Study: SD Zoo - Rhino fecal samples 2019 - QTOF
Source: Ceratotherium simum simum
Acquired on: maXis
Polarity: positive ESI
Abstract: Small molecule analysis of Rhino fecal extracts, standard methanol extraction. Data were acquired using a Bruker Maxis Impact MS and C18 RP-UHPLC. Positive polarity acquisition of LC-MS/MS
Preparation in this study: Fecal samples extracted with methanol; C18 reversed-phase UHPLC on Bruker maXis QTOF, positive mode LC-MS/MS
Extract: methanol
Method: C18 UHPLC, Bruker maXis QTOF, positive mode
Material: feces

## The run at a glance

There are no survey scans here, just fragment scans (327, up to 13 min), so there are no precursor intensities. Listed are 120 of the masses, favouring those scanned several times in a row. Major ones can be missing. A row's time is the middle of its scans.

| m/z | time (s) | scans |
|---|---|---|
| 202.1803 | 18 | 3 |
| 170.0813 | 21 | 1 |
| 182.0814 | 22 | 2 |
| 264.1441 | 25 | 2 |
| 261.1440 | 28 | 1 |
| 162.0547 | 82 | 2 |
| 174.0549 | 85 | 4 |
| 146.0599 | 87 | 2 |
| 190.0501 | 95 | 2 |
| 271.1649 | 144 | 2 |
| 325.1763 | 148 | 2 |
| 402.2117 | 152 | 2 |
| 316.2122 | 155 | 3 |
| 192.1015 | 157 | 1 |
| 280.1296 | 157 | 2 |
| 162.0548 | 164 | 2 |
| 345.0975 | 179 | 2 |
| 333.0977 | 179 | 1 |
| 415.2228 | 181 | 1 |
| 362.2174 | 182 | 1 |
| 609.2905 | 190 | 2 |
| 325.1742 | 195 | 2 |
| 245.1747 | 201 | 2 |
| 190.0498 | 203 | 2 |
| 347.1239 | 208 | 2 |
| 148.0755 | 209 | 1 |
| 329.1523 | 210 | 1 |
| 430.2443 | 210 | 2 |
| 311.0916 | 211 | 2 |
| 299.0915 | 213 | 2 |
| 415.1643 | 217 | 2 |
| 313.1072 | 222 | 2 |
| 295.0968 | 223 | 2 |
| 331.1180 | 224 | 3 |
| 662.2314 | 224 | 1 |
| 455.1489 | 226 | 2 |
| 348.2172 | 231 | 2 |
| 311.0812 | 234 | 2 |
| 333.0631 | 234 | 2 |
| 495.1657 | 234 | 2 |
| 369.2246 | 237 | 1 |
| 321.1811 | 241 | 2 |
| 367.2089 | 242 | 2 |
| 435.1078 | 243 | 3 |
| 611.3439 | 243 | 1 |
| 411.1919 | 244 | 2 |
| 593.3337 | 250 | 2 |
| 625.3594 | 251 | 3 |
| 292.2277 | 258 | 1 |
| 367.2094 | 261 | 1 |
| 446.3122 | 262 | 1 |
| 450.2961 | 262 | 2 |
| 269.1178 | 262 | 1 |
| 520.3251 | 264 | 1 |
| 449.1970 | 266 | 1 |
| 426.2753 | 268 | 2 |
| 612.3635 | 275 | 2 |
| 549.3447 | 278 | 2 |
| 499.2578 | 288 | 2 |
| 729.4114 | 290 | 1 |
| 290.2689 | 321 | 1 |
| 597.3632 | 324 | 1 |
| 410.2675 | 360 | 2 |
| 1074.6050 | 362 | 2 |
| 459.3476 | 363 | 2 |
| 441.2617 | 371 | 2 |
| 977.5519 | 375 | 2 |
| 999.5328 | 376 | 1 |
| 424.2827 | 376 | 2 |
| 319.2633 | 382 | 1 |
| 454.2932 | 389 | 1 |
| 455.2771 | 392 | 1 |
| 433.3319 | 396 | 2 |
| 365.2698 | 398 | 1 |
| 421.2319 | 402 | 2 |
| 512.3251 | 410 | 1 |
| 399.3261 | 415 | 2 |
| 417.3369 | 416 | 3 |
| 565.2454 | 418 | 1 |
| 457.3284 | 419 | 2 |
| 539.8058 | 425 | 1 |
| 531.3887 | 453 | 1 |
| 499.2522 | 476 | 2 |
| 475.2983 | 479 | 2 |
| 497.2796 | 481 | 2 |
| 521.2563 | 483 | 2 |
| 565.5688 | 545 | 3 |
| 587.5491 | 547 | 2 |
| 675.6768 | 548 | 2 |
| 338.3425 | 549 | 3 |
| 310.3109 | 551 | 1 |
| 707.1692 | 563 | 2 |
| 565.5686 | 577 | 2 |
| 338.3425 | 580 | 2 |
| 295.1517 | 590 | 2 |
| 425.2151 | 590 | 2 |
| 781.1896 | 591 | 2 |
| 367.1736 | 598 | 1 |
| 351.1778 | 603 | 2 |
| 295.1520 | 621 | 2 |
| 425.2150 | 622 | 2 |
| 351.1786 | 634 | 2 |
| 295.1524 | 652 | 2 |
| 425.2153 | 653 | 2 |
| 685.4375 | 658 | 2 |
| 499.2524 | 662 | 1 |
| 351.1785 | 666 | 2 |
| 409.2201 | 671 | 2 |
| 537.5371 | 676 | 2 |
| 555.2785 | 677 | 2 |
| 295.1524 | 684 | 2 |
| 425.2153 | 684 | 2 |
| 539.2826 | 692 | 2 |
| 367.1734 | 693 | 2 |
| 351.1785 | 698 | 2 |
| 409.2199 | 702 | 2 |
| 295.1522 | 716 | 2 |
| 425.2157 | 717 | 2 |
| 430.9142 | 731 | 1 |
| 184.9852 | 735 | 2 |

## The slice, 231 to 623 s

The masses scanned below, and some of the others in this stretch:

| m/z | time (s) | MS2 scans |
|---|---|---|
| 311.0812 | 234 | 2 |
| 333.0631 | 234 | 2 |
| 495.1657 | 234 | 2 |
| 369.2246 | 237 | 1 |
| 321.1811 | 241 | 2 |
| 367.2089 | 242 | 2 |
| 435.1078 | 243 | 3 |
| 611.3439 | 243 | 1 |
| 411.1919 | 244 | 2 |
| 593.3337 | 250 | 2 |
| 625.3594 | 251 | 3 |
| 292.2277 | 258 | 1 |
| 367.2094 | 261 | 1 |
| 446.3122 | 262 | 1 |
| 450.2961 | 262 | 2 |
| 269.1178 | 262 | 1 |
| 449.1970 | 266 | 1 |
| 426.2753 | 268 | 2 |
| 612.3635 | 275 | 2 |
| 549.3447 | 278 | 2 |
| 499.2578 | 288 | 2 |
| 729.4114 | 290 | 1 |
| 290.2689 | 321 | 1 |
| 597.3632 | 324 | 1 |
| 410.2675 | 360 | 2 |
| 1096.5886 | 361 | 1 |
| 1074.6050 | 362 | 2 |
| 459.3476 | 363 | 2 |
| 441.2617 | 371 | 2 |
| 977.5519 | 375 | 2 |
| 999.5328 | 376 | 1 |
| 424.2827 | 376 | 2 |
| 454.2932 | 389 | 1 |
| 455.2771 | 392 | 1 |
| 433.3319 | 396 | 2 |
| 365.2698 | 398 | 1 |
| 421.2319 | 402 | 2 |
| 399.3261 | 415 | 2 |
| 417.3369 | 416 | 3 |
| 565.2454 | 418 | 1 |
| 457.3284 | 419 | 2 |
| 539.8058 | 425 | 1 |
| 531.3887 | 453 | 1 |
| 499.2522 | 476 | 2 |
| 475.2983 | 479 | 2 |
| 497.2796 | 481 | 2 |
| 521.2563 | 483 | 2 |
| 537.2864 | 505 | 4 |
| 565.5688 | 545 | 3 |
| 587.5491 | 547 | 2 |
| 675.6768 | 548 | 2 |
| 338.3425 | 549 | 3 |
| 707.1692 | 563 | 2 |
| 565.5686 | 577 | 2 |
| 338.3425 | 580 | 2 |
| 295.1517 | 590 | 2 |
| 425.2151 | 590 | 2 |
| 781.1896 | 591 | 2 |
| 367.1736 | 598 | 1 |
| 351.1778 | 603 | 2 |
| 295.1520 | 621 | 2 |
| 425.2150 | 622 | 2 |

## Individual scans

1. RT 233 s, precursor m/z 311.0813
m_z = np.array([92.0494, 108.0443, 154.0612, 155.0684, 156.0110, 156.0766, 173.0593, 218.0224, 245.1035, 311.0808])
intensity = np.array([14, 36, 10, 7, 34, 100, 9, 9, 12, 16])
[M+H]+ of C12H14N4O4S, probably Sulfadimethoxine, COc1cc(NS(=O)(=O)c2ccc(N)cc2)nc(OC)n1. Class: Benzene and substituted derivatives.
Candidates for C12H14N4O4S [M+H]+, with the chance of each: Sulfadimethoxine, COc1cc(NS(=O)(=O)c2ccc(N)cc2)nc(OC)n1 79%; sulphamoprine, COc1cc(OC)nc(NS(=O)(=O)c2ccc(N)cc2)n1 9%; Sulfadoxine, COc1ncnc(NS(=O)(=O)c2ccc(N)cc2)c1OC 5%; something else 7%
Peak formulas, by exact mass: m/z 92.0494 C6H6N+ from *c1ccc(N)cc1; m/z 108.0443 C6H6NO+; m/z 154.0612 C6H8N3O2+ from *Nc1cc(OC)nc(OC)n1; m/z 156.0110 C6H6NO2S+ from *S(=O)(=O)c1ccc(N)cc1; m/z 156.0766 C6H10N3O2+ from *Nc1cc(OC)nc(OC)n1; m/z 218.0224 C6H8N3O4S+ from *S(=O)(=O)Nc1cc(OC)nc(OC)n1; m/z 245.1035 C12H13N4O2+; m/z 311.0808 C12H15N4O4S+ precursor

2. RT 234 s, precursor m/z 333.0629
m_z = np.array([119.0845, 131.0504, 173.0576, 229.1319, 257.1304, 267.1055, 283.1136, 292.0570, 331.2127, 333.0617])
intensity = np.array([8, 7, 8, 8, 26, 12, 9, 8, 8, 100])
Appears at about the same time as scan 1, and the two masses fit one molecule, C12H14N4O4S, as [M+H]+ there and [M+Na]+ here. So this ion is probably C12H14N4NaO4S+.

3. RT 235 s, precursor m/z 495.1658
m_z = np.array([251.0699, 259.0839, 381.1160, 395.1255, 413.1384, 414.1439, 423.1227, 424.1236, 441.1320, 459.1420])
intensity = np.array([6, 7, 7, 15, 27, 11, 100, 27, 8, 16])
Best ion formula, uncertain: C27H27O9+.
Peak formulas, by exact mass: m/z 251.0699 C16H11O3+; m/z 381.1160 C18H21O9+; m/z 395.1255 C26H19O4+; m/z 413.1384 C26H21O5+; m/z 423.1227 C27H19O5+; m/z 441.1320 C27H21O6+; m/z 459.1420 C27H23O7+

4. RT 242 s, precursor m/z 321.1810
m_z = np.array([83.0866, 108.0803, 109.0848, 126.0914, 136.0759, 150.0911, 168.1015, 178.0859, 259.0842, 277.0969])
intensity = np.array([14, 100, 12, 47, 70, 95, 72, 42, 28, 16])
Ion C17H25N2O4+, likely [M+H]+ of C17H24N2O4; structure open.
Peak formulas, by exact mass: m/z 108.0803 C7H10N+; m/z 126.0914 C7H12NO+; m/z 136.0759 C8H10NO+; m/z 150.0911 C9H12NO+; m/z 168.1015 C9H14NO2+; m/z 178.0859 C10H12NO2+

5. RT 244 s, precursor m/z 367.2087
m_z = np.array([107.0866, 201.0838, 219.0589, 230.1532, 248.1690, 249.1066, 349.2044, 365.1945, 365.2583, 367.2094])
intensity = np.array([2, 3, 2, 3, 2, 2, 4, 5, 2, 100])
Best ion formula, uncertain: C18H32NaO6+. A better scan would help confirm this.

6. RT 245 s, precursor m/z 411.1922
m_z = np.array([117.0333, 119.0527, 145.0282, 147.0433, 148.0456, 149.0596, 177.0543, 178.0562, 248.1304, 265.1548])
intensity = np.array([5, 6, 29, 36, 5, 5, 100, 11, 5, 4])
[M+H]+ of C23H26N2O5, probably COc1cc(C=CC(=O)NCCCCNC(=O)C=Cc2ccc(O)cc2)ccc1O. Class: Cinnamic acids and derivatives.
Candidates for C23H26N2O5 [M+H]+, with the chance of each: COc1cc(C=CC(=O)NCCCCNC(=O)C=Cc2ccc(O)cc2)ccc1O 70%; Coumaroyl feruloylputrescine, COc1cc(C=CC(=O)N(CCCCN)C(=O)C=Cc2ccc(O)cc2)ccc1O 4%; something else 26%
Peak formulas, by exact mass: m/z 117.0333 C8H5O+; m/z 145.0282 C9H5O2+; m/z 147.0433 C9H7O2+ coumaroyl acylium; m/z 149.0596 C9H9O2+; m/z 177.0543 C10H9O3+ feruloyl acylium; m/z 265.1548 C14H21N2O3+

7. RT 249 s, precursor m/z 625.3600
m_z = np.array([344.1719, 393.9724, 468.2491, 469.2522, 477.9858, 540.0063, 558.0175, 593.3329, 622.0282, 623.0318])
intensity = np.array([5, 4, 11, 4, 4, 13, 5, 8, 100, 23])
Ion formula C34H49N4O7+; adduct and structure open. A better scan would help confirm this. Much of the strong signal is not assigned to this ion.

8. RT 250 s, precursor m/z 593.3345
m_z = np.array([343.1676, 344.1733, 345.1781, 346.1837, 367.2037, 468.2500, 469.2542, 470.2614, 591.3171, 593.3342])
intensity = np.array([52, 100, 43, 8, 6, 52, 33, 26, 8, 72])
Ion C33H45N4O6+, likely [M+H]+ of C33H44N4O6; structure open.
Candidates for C33H44N4O6 [M+H]+, with the chance of each: CCC1=C(C)C(=O)NC1CC1=NC(=Cc2[nH]c(CC3NC(=O)C(CC)C3C)c(C)c2CCC(=O)O)C(CCC(=O)O)=C1C (in silico) 12%; CCC=C(C)C(Cc1[nH]c(C=C2N=C(CC3NC(=O)C(C)=C3CC)C(C)=C2CCC(=O)O)c(CCC(=O)O)c1C)NC=O 4%; something else 84%
Peak formulas, by exact mass: m/z 469.2542 C26H35N3O5+•; m/z 470.2614 C26H36N3O5+; m/z 593.3342 C33H45N4O6+ precursor

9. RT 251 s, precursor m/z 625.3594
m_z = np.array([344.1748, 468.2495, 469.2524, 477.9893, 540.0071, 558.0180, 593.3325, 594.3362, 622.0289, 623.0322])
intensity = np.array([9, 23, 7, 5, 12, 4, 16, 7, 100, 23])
Ion formula C34H49N4O7+; adduct and structure open. A better scan would help confirm this. Much of the strong signal is not assigned to this ion.

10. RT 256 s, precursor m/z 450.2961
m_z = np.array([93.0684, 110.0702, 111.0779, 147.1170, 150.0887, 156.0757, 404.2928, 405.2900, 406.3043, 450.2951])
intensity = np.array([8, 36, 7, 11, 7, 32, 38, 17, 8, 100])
Best ion formula, uncertain: C24H40N3O5+.
Peak formulas, by exact mass: m/z 110.0702 C5H8N3+; m/z 147.1170 C11H15+; m/z 156.0757 C6H10N3O2+; m/z 404.2928 C23H38N3O3+; m/z 406.3043 C23H40N3O3+; m/z 450.2951 C24H40N3O5+ precursor

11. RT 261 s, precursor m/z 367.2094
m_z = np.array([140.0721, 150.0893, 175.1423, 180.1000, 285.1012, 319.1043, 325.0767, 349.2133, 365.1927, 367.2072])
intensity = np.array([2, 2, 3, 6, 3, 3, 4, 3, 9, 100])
Best ion formula, uncertain: C18H32NaO6+. A better scan would help confirm this.

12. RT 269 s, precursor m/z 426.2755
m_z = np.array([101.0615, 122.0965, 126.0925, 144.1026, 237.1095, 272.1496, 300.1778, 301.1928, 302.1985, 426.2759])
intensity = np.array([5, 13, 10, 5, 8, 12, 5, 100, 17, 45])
Best ion formula, uncertain: C25H36N3O3+.
Peak formulas, by exact mass: m/z 122.0965 C8H12N+; m/z 144.1026 C7H14NO2+; m/z 301.1928 C23H25+; m/z 426.2759 C25H36N3O3+ precursor

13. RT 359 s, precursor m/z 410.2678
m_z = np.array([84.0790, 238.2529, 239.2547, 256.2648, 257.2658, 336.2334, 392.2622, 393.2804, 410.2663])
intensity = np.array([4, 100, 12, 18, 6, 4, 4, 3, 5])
Ion C19H41NO6P+, likely [M+H]+ of C19H40NO6P; structure open. A better scan would help confirm this.
Peak formulas, by exact mass: m/z 238.2529 C16H32N+; m/z 256.2648 C16H34NO+; m/z 410.2663 C19H41NO6P+ precursor

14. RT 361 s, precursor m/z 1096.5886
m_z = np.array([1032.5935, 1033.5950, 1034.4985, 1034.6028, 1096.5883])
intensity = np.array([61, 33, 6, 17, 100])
[M+Na]+ of C56H83N9O10S; a weak lead is CCC(C)C1N=C(O)C(CC(C)C)N=C(O)C(CC[S+](C)[O-])N=C(O)C(C(C)CC)N=C(O)C(C(C)C)N=C(O)C(Cc2ccccc2)N=C(O)C(Cc2ccccc2)N=C(O)C2CCCN2C(=O)C2CCCN2C1=O or something close to it.
Candidates for C56H83N9O10S [M+Na]+, with the chance of each: CCC(C)C1N=C(O)C(CC(C)C)N=C(O)C(CC[S+](C)[O-])N=C(O)C(C(C)CC)N=C(O)C(C(C)C)N=C(O)C(Cc2ccccc2)N=C(O)C(Cc2ccccc2)N=C(O)C2CCCN2C(=O)C2CCCN2C1=O 26%; Cyclolinopeptide C, CCC(C)C1NC(=O)C(CC[S+](C)[O-])NC(=O)C(C(C)CC)NC(=O)C(C(C)C)NC(=O)C(Cc2ccccc2)NC(=O)C(Cc2ccccc2)NC(=O)C2CCCN2C(=O)C2CCCN2C(=O)C(C(C)CC)NC1=O 14%; something else 60%
Peak formulas, by exact mass: m/z 1034.6028 C55H81N9NaO9+; m/z 1096.5883 C56H83N9NaO10S+ precursor

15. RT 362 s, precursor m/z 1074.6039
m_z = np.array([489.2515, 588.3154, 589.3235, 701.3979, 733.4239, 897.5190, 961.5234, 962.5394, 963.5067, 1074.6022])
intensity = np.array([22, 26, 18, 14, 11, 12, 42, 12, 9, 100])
Comes out with scan 14, and the two masses fit one molecule, C56H83N9O10S, as [M+Na]+ there and [M+H]+ here. That would make the ion C56H84N9O10S+.
Candidates for C56H83N9O10S [M+H]+, with the chance of each: CCC(C)C1N=C(O)C(CC(C)C)N=C(O)C(CC[S+](C)[O-])N=C(O)C(C(C)CC)N=C(O)C(C(C)C)N=C(O)C(Cc2ccccc2)N=C(O)C(Cc2ccccc2)N=C(O)C2CCCN2C(=O)C2CCCN2C1=O 11%; Cyclolinopeptide C, CCC(C)C1NC(=O)C(CC[S+](C)[O-])NC(=O)C(C(C)CC)NC(=O)C(C(C)C)NC(=O)C(Cc2ccccc2)NC(=O)C(Cc2ccccc2)NC(=O)C2CCCN2C(=O)C2CCCN2C(=O)C(C(C)CC)NC1=O 10%; something else 79%
Peak formulas, by exact mass: m/z 963.5067 C54H71N6O8S+; m/z 1074.6022 C56H84N9O10S+ precursor

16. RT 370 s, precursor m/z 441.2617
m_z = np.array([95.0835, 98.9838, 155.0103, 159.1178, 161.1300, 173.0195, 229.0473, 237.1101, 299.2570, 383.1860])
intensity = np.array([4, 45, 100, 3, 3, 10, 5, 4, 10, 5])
Best ion formula, uncertain: C20H42O8P+.
Peak formulas, by exact mass: m/z 98.9838 H4O4P+; m/z 155.0103 C3H8O5P+; m/z 229.0473 C6H14O7P+; m/z 299.2570 C18H35O3+

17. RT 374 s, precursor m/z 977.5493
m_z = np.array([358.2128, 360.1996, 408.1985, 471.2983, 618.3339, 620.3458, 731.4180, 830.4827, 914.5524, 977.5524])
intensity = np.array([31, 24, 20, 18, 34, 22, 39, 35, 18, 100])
[M+H]+ of C51H76N8O9S; a weak lead is Cyclolinopeptide E, CCC(C)C1NC(=O)C(Cc2ccccc2)NC(=O)C(C(C)CC)NC(=O)C2CCCN2C(=O)C(Cc2ccccc2)NC(=O)C(C(C)C)NC(=O)C(C(C)CC)NC(=O)C(CC[S+](C)[O-])NC1=O or something close to it. Class: Carboxylic acids and derivatives.

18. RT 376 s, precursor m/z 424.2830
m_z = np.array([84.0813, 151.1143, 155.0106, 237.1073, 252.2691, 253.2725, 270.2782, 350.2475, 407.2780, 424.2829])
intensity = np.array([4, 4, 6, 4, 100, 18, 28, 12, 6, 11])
Ion C20H43NO6P+, likely [M+H]+ of C20H42NO6P; structure open.
Peak formulas, by exact mass: m/z 155.0106 C3H8O5P+; m/z 252.2691 C17H34N+; m/z 270.2782 C17H36NO+; m/z 424.2829 C20H43NO6P+ precursor

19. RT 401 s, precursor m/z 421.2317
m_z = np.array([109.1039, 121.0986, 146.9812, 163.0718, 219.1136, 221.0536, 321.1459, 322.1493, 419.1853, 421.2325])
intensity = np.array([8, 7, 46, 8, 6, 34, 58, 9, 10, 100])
Ion formula C18H39NaO7P+; adduct and structure open. Class: Organic phosphoric acids and derivatives.
Peak formulas, by exact mass: m/z 146.9812 C2H5NaO4P+; m/z 221.0536 C6H15NaO5P+; m/z 421.2325 C18H39NaO7P+ precursor

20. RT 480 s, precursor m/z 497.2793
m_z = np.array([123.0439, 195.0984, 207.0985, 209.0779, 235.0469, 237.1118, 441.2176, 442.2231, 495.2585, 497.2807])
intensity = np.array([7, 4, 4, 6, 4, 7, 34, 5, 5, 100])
[M+H]+ of C24H40N4O5S; best candidate, uncertain: Cc1c(C)c(S(=O)(=O)NC(N)=NCCCC(N)C(=O)OC(C)(C)C)c(C)c2c1OC(C)(C)CC2. A better scan would help confirm this.
Candidates for C24H40N4O5S [M+H]+, with the chance of each: Cc1c(C)c(S(=O)(=O)NC(N)=NCCCC(N)C(=O)OC(C)(C)C)c(C)c2c1OC(C)(C)CC2 53%; something else 47%
Peak formulas, by exact mass: m/z 123.0439 C7H7O2+; m/z 195.0984 C6H15N2O5+; m/z 207.0985 C7H15N2O5+; m/z 209.0779 C9H11N3O3+•; m/z 235.0469 C9H7N4O4+; m/z 441.2176 C20H33N4O5S+; m/z 497.2807 C24H41N4O5S+ precursor

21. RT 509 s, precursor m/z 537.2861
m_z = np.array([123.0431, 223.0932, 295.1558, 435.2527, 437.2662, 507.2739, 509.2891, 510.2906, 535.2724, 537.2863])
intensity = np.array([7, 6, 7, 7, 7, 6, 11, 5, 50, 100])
Best ion formula, uncertain: C33H37N4O3+.

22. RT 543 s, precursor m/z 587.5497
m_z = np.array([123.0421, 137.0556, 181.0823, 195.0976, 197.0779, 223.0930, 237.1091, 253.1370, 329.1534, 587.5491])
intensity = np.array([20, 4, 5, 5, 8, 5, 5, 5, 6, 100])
Best ion formula, uncertain: C36H72N2NaO2+. Another ion of the same compound would help confirm this.

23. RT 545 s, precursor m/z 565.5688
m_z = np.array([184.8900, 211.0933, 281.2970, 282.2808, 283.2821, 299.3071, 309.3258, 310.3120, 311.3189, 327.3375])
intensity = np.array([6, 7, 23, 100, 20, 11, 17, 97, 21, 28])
Ion formula C36H73N2O2+; adduct and structure open. Class: Fatty Acyls. A better scan would help confirm this.
Peak formulas, by exact mass: m/z 299.3071 C18H39N2O+; m/z 309.3258 C20H41N2+; m/z 310.3120 C20H40NO+; m/z 327.3375 C20H43N2O+

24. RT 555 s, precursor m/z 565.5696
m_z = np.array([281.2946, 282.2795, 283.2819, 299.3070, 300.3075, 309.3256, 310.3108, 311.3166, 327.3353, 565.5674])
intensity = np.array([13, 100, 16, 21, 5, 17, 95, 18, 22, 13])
[M+H]+ of C36H72N2O2; probably N-[2-(hexadecanoylamino)ethyl]octadecanamide, CCCCCCCCCCCCCCCCCC(=O)NCCNC(=O)CCCCCCCCCCCCCCC or a near isomer.
Peak formulas, by exact mass: m/z 281.2946 C18H37N2+; m/z 282.2795 C18H36NO+; m/z 299.3070 C18H39N2O+; m/z 309.3256 C20H41N2+; m/z 310.3108 C20H40NO+; m/z 327.3353 C20H43N2O+; m/z 565.5674 C36H73N2O2+ precursor

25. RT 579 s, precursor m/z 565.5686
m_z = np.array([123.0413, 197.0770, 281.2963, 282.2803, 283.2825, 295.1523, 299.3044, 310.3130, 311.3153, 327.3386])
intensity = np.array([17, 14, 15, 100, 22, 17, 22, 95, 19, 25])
Best ion formula, uncertain: C36H73N2O2+. A better scan would help confirm this.

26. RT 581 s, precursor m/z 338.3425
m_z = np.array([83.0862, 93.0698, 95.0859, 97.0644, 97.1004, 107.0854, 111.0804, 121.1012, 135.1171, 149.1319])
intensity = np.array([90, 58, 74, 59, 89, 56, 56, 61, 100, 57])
Ion C22H44NO+, likely [M+H]+ of C22H43NO; structure open. Class: Fatty Acyls.
Peak formulas, by exact mass: m/z 83.0862 C6H11+; m/z 93.0698 C7H9+; m/z 95.0859 C7H11+; m/z 97.0644 C6H9O+; m/z 97.1004 C7H13+; m/z 107.0854 C8H11+; m/z 111.0804 C7H11O+; m/z 121.1012 C9H13+; m/z 135.1171 C10H15+; m/z 149.1319 C11H17+

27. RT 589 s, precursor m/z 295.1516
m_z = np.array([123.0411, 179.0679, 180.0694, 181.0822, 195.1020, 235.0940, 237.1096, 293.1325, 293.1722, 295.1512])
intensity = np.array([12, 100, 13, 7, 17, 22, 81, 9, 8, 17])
Best ion formula, uncertain: C14H24NaO5+.
Candidates for C14H24O5 [M+Na]+, with the chance of each: 1,2-bis[(4S)-2,2-dimethyl-1,3-dioxolan-4-yl]but-3-en-2-ol, C=CC(O)(CC1COC(C)(C)O1)C1COC(C)(C)O1 16%; something else 84%
Peak formulas, by exact mass: m/z 123.0411 C5H8NaO2+; m/z 179.0679 C8H12NaO3+; m/z 181.0822 C8H14NaO3+; m/z 195.1020 C11H15O3+; m/z 235.0940 C11H16NaO4+; m/z 237.1096 C11H18NaO4+; m/z 295.1512 C14H24NaO5+ precursor

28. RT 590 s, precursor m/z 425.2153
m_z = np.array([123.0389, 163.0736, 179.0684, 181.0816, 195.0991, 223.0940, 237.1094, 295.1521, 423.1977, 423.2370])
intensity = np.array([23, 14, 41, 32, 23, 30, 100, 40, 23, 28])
Ion C20H34NaO8+, likely [M+Na]+ of C20H34O8; structure open.
Peak formulas, by exact mass: m/z 163.0736 C8H12NaO2+; m/z 179.0684 C8H12NaO3+; m/z 195.0991 C9H16NaO3+; m/z 223.0940 C10H16NaO4+; m/z 237.1094 C11H18NaO4+

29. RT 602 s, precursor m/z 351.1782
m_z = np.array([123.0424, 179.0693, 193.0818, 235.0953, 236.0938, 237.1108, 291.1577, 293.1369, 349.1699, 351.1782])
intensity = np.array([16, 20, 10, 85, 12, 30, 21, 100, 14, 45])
Ion C17H28NaO6+, likely [M+Na]+ of C17H28O6; structure open.
Peak formulas, by exact mass: m/z 123.0424 C5H8NaO2+; m/z 179.0693 C10H11O3+; m/z 235.0953 C11H16NaO4+; m/z 351.1782 C17H28NaO6+ precursor

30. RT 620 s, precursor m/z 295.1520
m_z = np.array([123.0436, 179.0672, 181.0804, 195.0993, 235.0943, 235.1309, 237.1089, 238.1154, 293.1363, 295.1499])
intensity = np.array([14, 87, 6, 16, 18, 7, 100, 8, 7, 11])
Best ion formula, uncertain: C14H24NaO5+.
Candidates for C14H24O5 [M+Na]+, with the chance of each: 1,2-bis[(4S)-2,2-dimethyl-1,3-dioxolan-4-yl]but-3-en-2-ol, C=CC(O)(CC1COC(C)(C)O1)C1COC(C)(C)O1 16%; something else 84%
Peak formulas, by exact mass: m/z 123.0436 C7H7O2+; m/z 179.0672 C8H12NaO3+; m/z 195.0993 C9H16NaO3+; m/z 235.0943 C11H16NaO4+; m/z 235.1309 C12H20NaO3+; m/z 237.1089 C11H18NaO4+; m/z 295.1499 C14H24NaO5+ precursor

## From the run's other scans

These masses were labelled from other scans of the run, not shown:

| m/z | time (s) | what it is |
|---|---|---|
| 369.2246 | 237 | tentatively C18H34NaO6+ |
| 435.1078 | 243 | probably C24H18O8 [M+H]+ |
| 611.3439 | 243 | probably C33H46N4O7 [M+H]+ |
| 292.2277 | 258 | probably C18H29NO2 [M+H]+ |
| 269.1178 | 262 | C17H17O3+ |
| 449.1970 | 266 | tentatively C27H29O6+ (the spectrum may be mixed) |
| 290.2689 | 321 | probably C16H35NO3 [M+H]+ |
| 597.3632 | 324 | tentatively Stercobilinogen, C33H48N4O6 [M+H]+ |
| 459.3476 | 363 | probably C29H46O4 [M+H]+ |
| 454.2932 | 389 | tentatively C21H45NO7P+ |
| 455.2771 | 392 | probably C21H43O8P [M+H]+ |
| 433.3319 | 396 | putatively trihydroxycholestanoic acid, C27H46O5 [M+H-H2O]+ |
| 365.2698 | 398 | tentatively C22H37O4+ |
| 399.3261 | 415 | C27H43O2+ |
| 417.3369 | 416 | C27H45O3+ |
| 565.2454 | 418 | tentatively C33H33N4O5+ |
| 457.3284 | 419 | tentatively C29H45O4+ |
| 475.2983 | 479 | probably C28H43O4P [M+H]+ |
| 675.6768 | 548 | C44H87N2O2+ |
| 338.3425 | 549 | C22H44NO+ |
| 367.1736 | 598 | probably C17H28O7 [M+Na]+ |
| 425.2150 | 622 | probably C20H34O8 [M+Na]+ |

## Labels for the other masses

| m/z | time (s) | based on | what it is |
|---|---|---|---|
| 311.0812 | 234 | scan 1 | likely Sulfadimethoxine, C12H14N4O4S [M+H]+, often an added standard |
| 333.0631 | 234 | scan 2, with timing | probably [M+Na]+ of the molecule that gives 311.0812 (likely Sulfadimethoxine), often an added standard |
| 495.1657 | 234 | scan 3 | tentatively C27H27O9+ |
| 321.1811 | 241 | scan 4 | probably C17H24N2O4 [M+H]+ |
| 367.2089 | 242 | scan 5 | tentatively C18H32NaO6+ |
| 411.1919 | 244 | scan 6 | likely COc1cc(C=CC(=O)NCCCCNC(=O)C=Cc2ccc(O)cc2)ccc1O, C23H26N2O5 [M+H]+ |
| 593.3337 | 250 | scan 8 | probably C33H44N4O6 [M+H]+ |
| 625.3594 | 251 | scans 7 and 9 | probably C34H49N4O7+ (the spectrum may be mixed) |
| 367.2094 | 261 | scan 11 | tentatively C18H32NaO6+ |
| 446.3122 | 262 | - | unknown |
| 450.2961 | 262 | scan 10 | tentatively C24H40N3O5+ |
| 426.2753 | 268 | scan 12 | tentatively C25H36N3O3+ |
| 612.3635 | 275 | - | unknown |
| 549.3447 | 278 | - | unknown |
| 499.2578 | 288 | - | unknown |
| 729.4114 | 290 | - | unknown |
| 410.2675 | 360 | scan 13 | probably C19H40NO6P [M+H]+ |
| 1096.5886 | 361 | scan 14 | tentatively CCC(C)C1N=C(O)C(CC(C)C)N=C(O)C(CC[S+](C)[O-])N=C(O)C(C(C)CC)N=C(O)C(C(C)C)N=C(O)C(Cc2ccccc2)N=C(O)C(Cc2ccccc2)N=C(O)C2CCCN2C(=O)C2CCCN2C1=O or an isomer, C56H83N9O10S [M+Na]+ |
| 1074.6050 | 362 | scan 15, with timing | probably [M+H]+ of the molecule that gives 1096.5886 (C56H83N9O10S) |
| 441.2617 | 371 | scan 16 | tentatively C20H42O8P+ |
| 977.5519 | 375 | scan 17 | tentatively Cyclolinopeptide E or an isomer, C51H76N8O9S [M+H]+ |
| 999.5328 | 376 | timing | probably [M+Na]+ of the molecule that gives 977.5519 (tentatively Cyclolinopeptide E or an isomer) |
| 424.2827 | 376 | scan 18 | probably C20H42NO6P [M+H]+ |
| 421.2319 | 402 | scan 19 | C18H39NaO7P+ |
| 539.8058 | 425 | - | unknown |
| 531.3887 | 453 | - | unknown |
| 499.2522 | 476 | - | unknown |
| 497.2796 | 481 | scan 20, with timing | tentatively Cc1c(C)c(S(=O)(=O)NC(N)=NCCCC(N)C(=O)OC(C)(C)C)c(C)c2c1OC(C)(C)CC2, C24H40N4O5S [M+H]+, though it may just be [M+Na]+ of the molecule that gives 475.2983 (C28H43O4P) |
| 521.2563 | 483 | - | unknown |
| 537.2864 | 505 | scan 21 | tentatively C33H37N4O3+ |
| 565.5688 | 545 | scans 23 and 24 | likely N-[2-(hexadecanoylamino)ethyl]octadecanamide or an isomer, C36H72N2O2 [M+H]+, usually a lab contaminant |
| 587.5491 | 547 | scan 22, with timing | probably [M+Na]+ of the molecule that gives 565.5688 (likely N-[2-(hexadecanoylamino)ethyl]octadecanamide or an isomer), usually a lab contaminant |
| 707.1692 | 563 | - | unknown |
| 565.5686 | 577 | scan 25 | tentatively C36H73N2O2+ |
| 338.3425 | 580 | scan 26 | probably C22H43NO [M+H]+ |
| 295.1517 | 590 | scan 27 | tentatively C14H24NaO5+ |
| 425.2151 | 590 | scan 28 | probably C20H34O8 [M+Na]+ |
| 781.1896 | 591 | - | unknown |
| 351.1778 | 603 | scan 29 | probably C17H28O6 [M+Na]+ |
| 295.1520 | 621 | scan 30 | tentatively C14H24NaO5+ |

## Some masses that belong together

- At 234 s, 2 masses probably come from one molecule, likely Sulfadimethoxine (C12H14N4O4S), often an added standard: 311.0812 [M+H]+ and 333.0631 [M+Na]+.
- At 361 s, 2 masses probably come from one molecule, tentatively CCC(C)C1N=C(O)C(CC(C)C)N=C(O)C(CC[S+](C)[O-])N=C(O)C(C(C)CC)N=C(O)C(C(C)C)N=C(O)C(Cc2ccccc2)N=C(O)C(Cc2ccccc2)N=C(O)C2CCCN2C(=O)C2CCCN2C1=O or an isomer (C56H83N9O10S): 1096.5886 [M+Na]+ and 1074.6050 [M+H]+.
- At 375 s, 2 masses probably come from one molecule, tentatively Cyclolinopeptide E or an isomer (C51H76N8O9S): 977.5519 [M+H]+ and 999.5328 [M+Na]+.
- At 545 s, 2 masses probably come from one molecule, likely N-[2-(hexadecanoylamino)ethyl]octadecanamide or an isomer (C36H72N2O2), usually a lab contaminant: 565.5688 [M+H]+ and 587.5491 [M+Na]+.